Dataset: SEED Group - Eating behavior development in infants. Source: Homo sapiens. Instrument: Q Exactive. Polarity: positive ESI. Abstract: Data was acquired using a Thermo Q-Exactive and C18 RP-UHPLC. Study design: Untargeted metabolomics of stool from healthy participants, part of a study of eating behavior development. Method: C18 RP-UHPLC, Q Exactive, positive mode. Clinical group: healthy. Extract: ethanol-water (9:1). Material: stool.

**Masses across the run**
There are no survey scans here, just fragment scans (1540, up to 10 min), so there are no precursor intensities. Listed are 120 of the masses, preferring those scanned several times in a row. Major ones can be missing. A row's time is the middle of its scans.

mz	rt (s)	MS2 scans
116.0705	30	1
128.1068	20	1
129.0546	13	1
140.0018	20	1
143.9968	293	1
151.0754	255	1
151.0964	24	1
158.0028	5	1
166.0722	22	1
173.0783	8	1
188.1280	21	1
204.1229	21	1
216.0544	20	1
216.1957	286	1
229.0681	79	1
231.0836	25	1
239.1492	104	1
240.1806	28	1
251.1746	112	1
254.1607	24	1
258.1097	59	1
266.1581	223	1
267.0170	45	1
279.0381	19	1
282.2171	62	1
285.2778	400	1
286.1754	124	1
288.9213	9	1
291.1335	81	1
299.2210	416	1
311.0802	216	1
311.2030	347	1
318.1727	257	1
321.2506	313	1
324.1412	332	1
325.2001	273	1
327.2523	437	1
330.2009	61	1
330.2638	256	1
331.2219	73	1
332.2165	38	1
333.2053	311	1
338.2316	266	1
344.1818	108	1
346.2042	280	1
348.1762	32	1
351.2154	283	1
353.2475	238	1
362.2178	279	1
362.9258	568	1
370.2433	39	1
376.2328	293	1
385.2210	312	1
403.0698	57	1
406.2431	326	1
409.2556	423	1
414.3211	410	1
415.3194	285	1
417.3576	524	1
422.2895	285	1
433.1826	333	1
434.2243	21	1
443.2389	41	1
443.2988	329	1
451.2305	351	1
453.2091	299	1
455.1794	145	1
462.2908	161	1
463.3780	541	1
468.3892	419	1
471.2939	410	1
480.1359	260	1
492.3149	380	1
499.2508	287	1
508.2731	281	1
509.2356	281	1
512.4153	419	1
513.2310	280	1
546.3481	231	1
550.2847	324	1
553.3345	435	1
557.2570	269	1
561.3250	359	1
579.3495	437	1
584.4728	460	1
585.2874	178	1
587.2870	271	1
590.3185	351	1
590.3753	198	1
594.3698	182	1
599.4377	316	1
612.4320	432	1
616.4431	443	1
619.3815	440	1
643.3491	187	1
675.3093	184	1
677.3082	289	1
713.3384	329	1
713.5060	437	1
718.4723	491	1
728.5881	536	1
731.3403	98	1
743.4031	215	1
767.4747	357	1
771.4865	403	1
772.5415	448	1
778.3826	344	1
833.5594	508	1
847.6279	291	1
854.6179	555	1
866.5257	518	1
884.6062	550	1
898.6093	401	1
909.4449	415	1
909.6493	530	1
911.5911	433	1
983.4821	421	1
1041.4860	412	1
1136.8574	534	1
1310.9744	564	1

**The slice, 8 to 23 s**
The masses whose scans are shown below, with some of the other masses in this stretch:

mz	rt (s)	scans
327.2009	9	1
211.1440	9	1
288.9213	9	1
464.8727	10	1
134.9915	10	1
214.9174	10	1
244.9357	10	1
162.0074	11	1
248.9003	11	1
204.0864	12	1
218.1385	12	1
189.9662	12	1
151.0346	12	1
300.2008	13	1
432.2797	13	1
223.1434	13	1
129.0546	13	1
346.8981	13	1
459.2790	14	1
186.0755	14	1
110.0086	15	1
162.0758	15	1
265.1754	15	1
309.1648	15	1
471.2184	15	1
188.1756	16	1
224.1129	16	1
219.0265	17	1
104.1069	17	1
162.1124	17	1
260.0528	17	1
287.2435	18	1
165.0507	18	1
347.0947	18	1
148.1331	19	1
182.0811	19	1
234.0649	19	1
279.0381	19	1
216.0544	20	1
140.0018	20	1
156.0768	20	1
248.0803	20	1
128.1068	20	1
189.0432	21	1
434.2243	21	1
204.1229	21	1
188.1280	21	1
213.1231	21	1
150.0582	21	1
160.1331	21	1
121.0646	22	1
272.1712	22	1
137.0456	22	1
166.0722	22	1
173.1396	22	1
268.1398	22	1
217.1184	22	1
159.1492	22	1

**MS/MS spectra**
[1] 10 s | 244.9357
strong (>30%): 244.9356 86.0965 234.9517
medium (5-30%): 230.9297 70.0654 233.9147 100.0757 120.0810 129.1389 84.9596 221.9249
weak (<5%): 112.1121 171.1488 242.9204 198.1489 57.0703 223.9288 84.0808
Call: Likely inorganic or metal-containing ion. This scan alone may not settle the call. Confidence 0.78.

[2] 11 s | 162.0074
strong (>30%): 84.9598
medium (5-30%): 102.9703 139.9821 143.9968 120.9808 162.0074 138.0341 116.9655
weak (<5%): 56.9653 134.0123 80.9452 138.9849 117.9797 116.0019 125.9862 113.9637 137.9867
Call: Likely metal adduct ion. Confidence 0.64.

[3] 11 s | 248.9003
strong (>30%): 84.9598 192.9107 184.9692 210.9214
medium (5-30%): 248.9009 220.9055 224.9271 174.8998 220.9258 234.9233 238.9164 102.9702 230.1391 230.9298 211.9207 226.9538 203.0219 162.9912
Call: Likely inorganic or metal-containing ion. Confidence 0.80.

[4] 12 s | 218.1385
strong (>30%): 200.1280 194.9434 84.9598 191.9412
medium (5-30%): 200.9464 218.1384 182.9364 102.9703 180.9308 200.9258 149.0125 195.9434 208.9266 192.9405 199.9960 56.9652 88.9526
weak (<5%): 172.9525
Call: Losses from the precursor: H2O to 200.1280. Best ion formula, uncertain: C10H20NO4+.

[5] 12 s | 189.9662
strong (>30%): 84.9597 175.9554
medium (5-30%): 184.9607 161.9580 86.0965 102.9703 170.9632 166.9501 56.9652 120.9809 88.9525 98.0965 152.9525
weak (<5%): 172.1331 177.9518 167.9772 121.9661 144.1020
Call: Likely inorganic or metal-containing ion. Confidence 0.80.

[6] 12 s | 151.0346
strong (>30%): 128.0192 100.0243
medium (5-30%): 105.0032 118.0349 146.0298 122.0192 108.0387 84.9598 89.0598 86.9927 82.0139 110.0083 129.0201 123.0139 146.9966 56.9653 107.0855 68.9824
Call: Reads as magnesium adduct ion (MgC5H7N2O2+). This scan alone may not settle the call. Confidence 0.77.

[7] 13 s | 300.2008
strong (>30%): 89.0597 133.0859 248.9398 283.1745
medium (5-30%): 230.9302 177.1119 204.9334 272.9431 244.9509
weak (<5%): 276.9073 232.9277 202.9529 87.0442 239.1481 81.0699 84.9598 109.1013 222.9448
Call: Losses from the precursor: NH3 to 283.1745. Peaks explained: 283.1745 C12H27O7+, 89.0597 C4H9O2+. Likely Hexaethylene glycol, OCCOCCOCCOCCOCCOCCO (C12H26O7, [M+NH4]+). Confidence 0.83.
Chance of each structure for C12H26O7 [M+NH4]+: Hexaethylene glycol, OCCOCCOCCOCCOCCOCCO, p=0.83 | not listed, p=0.17

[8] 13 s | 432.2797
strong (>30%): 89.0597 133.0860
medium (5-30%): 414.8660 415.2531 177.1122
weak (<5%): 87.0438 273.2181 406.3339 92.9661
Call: Losses from the precursor: NH3 to 415.2531. Likely Nonaethylene glycol, OCCOCCOCCOCCOCCOCCOCCOCCOCCO (C18H38O10, [M+NH4]+). Confidence 0.87.
Chance of each structure for C18H38O10 [M+NH4]+: Nonaethylene glycol, OCCOCCOCCOCCOCCOCCOCCOCCOCCO, p=0.87 | not listed, p=0.13

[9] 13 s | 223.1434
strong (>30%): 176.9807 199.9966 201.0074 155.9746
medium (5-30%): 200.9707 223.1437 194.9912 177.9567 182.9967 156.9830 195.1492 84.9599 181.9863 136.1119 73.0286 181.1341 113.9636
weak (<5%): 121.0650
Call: Losses from the precursor: CO to 195.1492. Best ion formula, uncertain: C12H19N2O2+. This scan alone may not settle the call. Some main peaks are unassigned, so the spectrum may be mixed.

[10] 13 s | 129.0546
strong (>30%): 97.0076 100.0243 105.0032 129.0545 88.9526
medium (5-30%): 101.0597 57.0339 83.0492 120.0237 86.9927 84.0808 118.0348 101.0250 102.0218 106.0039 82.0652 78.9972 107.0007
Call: Losses from the precursor: CO to 101.0597, CH2O2 to 83.0492. Low-mass fragments fit 57.0339 C3H5O+. No formula scored well. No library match.

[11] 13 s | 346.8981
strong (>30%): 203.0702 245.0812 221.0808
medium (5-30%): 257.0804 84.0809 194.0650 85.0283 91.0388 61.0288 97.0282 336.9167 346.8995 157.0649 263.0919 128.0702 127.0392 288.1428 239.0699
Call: Low-mass fragments fit 127.0392 C6H7O3+, 91.0388 C3H7O3+, 85.0283 C4H5O2+, 84.0809 C5H10N+, 61.0288 C2H5O2+. Commonly read as 84.0809 (lysine or pipecolate immonium), though other structures fit. No formula scored well. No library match.

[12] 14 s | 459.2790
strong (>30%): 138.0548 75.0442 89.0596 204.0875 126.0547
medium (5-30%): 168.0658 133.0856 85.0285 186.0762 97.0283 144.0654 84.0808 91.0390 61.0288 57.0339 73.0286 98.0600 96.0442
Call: Low-mass fragments fit 168.0658 C8H10NO3+, 144.0654 C6H10NO3+, 89.0596 C4H9O2+, 85.0285 C4H5O2+, 75.0442 C3H7O2+. Commonly read as 89.0596 (polyethylene glycol unit), though other structures fit. No formula scored well. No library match.

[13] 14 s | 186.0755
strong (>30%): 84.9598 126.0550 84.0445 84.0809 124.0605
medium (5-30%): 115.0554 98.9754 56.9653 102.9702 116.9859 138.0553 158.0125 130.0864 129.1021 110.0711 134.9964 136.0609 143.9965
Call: Losses from the precursor: C2H4O2 to 126.0550. Peaks explained: 138.0553 C7H8NO2+, 126.0550 C6H8NO2+, 84.0809 C5H10N+, 84.0445 C4H6NO+. Best ion formula, uncertain: C8H12NO4+.

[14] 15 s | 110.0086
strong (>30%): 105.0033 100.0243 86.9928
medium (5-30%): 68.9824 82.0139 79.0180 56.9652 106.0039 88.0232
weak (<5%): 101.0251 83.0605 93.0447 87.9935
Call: Reads as magnesium adduct ion (MgC3H4NO2+). Confidence 0.97.

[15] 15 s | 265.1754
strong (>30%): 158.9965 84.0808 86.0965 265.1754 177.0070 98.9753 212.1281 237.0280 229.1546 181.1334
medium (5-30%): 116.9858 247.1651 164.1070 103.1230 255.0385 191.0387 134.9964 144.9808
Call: Losses from the precursor: H2O to 247.1651, 2 H2O to 229.1546, C6H10O5 to 103.1230. The ion is C11H25N2O5+. This scan alone may not settle the call.

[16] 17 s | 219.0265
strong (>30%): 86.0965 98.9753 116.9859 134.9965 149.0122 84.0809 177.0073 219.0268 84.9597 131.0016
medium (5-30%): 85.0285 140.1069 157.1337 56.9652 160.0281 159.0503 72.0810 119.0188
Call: Low-mass fragments fit 85.0285 C4H5O2+. No formula scored well. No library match.

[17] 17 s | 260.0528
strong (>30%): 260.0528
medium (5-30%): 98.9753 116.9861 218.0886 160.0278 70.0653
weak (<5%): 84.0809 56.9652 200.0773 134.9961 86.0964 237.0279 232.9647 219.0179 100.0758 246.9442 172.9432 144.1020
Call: Likely inorganic or metal-containing ion. This scan alone may not settle the call. Confidence 0.78.

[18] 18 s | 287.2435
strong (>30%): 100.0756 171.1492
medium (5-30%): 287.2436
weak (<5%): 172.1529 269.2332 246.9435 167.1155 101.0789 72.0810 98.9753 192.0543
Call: Likely N1,N12-Diacetylspermine, CC(=O)NCCCNCCCCNCCCNC(C)=O (C14H30N4O2, [M+H]+). Confidence 0.72. Class: Carboximidic acids and derivatives.
Chance of each structure for C14H30N4O2 [M+H]+: N1,N12-Diacetylspermine, CC(=O)NCCCNCCCCNCCCNC(C)=O, p=0.72 | not listed, p=0.28

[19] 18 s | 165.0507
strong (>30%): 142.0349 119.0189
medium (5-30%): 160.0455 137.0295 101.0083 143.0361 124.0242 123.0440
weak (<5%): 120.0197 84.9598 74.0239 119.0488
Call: Reads as magnesium adduct ion (MgC6H9N2O2+). Confidence 0.94.

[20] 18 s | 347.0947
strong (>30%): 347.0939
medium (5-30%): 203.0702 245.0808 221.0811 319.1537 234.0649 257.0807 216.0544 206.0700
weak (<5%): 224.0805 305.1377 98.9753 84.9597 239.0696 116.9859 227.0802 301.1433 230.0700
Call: No formula scored well. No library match.

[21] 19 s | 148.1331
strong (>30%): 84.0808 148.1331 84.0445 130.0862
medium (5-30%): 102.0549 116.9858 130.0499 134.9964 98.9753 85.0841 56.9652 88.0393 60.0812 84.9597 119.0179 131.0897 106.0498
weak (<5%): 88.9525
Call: The ion is C7H18NO2+.

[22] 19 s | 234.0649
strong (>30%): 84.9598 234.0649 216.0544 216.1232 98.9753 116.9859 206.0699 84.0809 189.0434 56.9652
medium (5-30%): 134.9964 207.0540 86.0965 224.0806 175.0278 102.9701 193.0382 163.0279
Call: Losses from the precursor: H2O to 216.0544, HCN to 207.0540, CO to 206.0699, CH3NO to 189.0434. Low-mass fragments fit 86.0965 C5H12N+, 84.0809 C5H10N+. Commonly read as 86.0965 (leucine or isoleucine immonium), 84.0809 (lysine or pipecolate immonium), though other structures fit. No formula scored well. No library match.

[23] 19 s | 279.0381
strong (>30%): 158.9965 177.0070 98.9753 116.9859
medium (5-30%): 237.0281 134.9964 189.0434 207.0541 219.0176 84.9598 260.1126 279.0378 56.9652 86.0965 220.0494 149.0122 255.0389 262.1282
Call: Losses from the precursor: C2H2O to 237.0281, C2H4O2 to 219.0176, C6H10O5 to 116.9859, C6H12O6 to 98.9753. No formula scored well. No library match.

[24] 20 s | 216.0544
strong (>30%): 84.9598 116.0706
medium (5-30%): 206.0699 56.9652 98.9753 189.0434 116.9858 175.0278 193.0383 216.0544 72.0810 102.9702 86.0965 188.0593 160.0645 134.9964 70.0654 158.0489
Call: Reads as calcium adduct ion (CaC7H14NO4+). Confidence 0.71.

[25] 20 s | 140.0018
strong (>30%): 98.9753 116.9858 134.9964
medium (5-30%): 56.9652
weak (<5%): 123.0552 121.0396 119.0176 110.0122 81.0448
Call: Likely inorganic or metal-containing ion. Confidence 0.80.

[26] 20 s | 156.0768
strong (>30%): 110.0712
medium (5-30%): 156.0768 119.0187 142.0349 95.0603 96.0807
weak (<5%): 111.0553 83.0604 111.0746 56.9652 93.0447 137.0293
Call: Losses from the precursor: CH2O2 to 110.0712. Assigned ions: 111.0553 C5H7N2O+, 110.0712 C5H8N3+, 95.0603 C5H7N2+. [M+H]+ of C6H9N3O2; best candidate, uncertain: histidine, NC(Cc1c[nH]cn1)C(=O)O. Confidence 0.56.
Chance of each structure for C6H9N3O2 [M+H]+: histidine, NC(Cc1c[nH]cn1)C(=O)O, p=0.56 | [2-amino-2-(1H-imidazol-5-yl)ethyl] formate, NC(COC=O)c1cnc[nH]1, p=0.07 | not listed, p=0.37

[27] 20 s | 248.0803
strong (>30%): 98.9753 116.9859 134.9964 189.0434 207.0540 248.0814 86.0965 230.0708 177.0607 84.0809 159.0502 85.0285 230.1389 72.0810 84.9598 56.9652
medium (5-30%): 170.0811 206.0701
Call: Losses from the precursor: H2O to 230.0708, C2H2O to 206.0701. Low-mass fragments fit 86.0965 C5H12N+, 85.0285 C4H5O2+, 84.0809 C5H10N+, 72.0810 C4H10N+. Commonly read as 86.0965 (leucine or isoleucine immonium), 84.0809 (lysine or pipecolate immonium), though other structures fit. No formula scored well. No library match.

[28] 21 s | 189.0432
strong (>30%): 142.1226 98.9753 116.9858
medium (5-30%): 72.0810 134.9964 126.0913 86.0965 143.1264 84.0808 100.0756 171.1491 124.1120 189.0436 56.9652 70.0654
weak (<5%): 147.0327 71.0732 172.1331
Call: Reads as calcium adduct ion (CaC6H13O4+). Confidence 0.53.

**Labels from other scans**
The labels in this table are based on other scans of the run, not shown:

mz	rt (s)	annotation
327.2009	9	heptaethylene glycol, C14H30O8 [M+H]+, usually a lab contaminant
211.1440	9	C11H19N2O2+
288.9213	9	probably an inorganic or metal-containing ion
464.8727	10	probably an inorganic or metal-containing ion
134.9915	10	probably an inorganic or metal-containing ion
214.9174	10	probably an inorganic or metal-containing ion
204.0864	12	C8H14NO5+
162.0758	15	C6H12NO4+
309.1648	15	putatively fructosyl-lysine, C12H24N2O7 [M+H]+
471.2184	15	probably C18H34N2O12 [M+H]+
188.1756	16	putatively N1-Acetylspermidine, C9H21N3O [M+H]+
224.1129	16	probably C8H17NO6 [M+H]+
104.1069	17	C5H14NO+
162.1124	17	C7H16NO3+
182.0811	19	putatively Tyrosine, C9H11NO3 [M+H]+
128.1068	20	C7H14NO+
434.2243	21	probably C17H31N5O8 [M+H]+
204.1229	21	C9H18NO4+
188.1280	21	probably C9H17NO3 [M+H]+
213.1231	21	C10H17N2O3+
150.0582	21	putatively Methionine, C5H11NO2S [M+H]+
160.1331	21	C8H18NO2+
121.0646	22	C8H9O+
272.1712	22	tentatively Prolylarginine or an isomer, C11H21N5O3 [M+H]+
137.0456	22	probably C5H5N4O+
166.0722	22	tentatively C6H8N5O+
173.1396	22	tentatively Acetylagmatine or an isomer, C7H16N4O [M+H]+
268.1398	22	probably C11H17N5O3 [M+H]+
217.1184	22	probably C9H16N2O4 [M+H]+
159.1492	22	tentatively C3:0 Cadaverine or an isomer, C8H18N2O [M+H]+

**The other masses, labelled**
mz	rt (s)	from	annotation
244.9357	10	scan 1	probably an inorganic or metal-containing ion
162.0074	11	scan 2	probably a metal adduct ion
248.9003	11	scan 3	probably an inorganic or metal-containing ion
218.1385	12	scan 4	tentatively C10H20NO4+
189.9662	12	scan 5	probably an inorganic or metal-containing ion
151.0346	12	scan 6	probably a magnesium adduct ion
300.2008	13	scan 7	likely Hexaethylene glycol, C12H26O7 [M+NH4]+, usually a lab contaminant
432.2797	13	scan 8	likely Nonaethylene glycol, C18H38O10 [M+NH4]+, usually a lab contaminant
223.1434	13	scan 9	tentatively C12H19N2O2+ (the spectrum may be mixed)
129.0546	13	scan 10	unassigned
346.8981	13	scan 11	unassigned
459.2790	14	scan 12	unassigned
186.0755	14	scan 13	tentatively C8H12NO4+
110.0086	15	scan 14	probably a magnesium adduct ion
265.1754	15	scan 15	probably C11H25N2O5+
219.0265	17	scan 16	unassigned
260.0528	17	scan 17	probably an inorganic or metal-containing ion
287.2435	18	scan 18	likely N1,N12-Diacetylspermine, C14H30N4O2 [M+H]+
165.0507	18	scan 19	probably a magnesium adduct ion
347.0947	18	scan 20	unassigned
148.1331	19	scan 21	probably C7H18NO2+
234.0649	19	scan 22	unassigned
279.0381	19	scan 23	unassigned
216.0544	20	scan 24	probably a calcium adduct ion
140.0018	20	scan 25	probably an inorganic or metal-containing ion
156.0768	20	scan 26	tentatively histidine, C6H9N3O2 [M+H]+
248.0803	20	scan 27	unassigned
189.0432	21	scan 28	probably a calcium adduct ion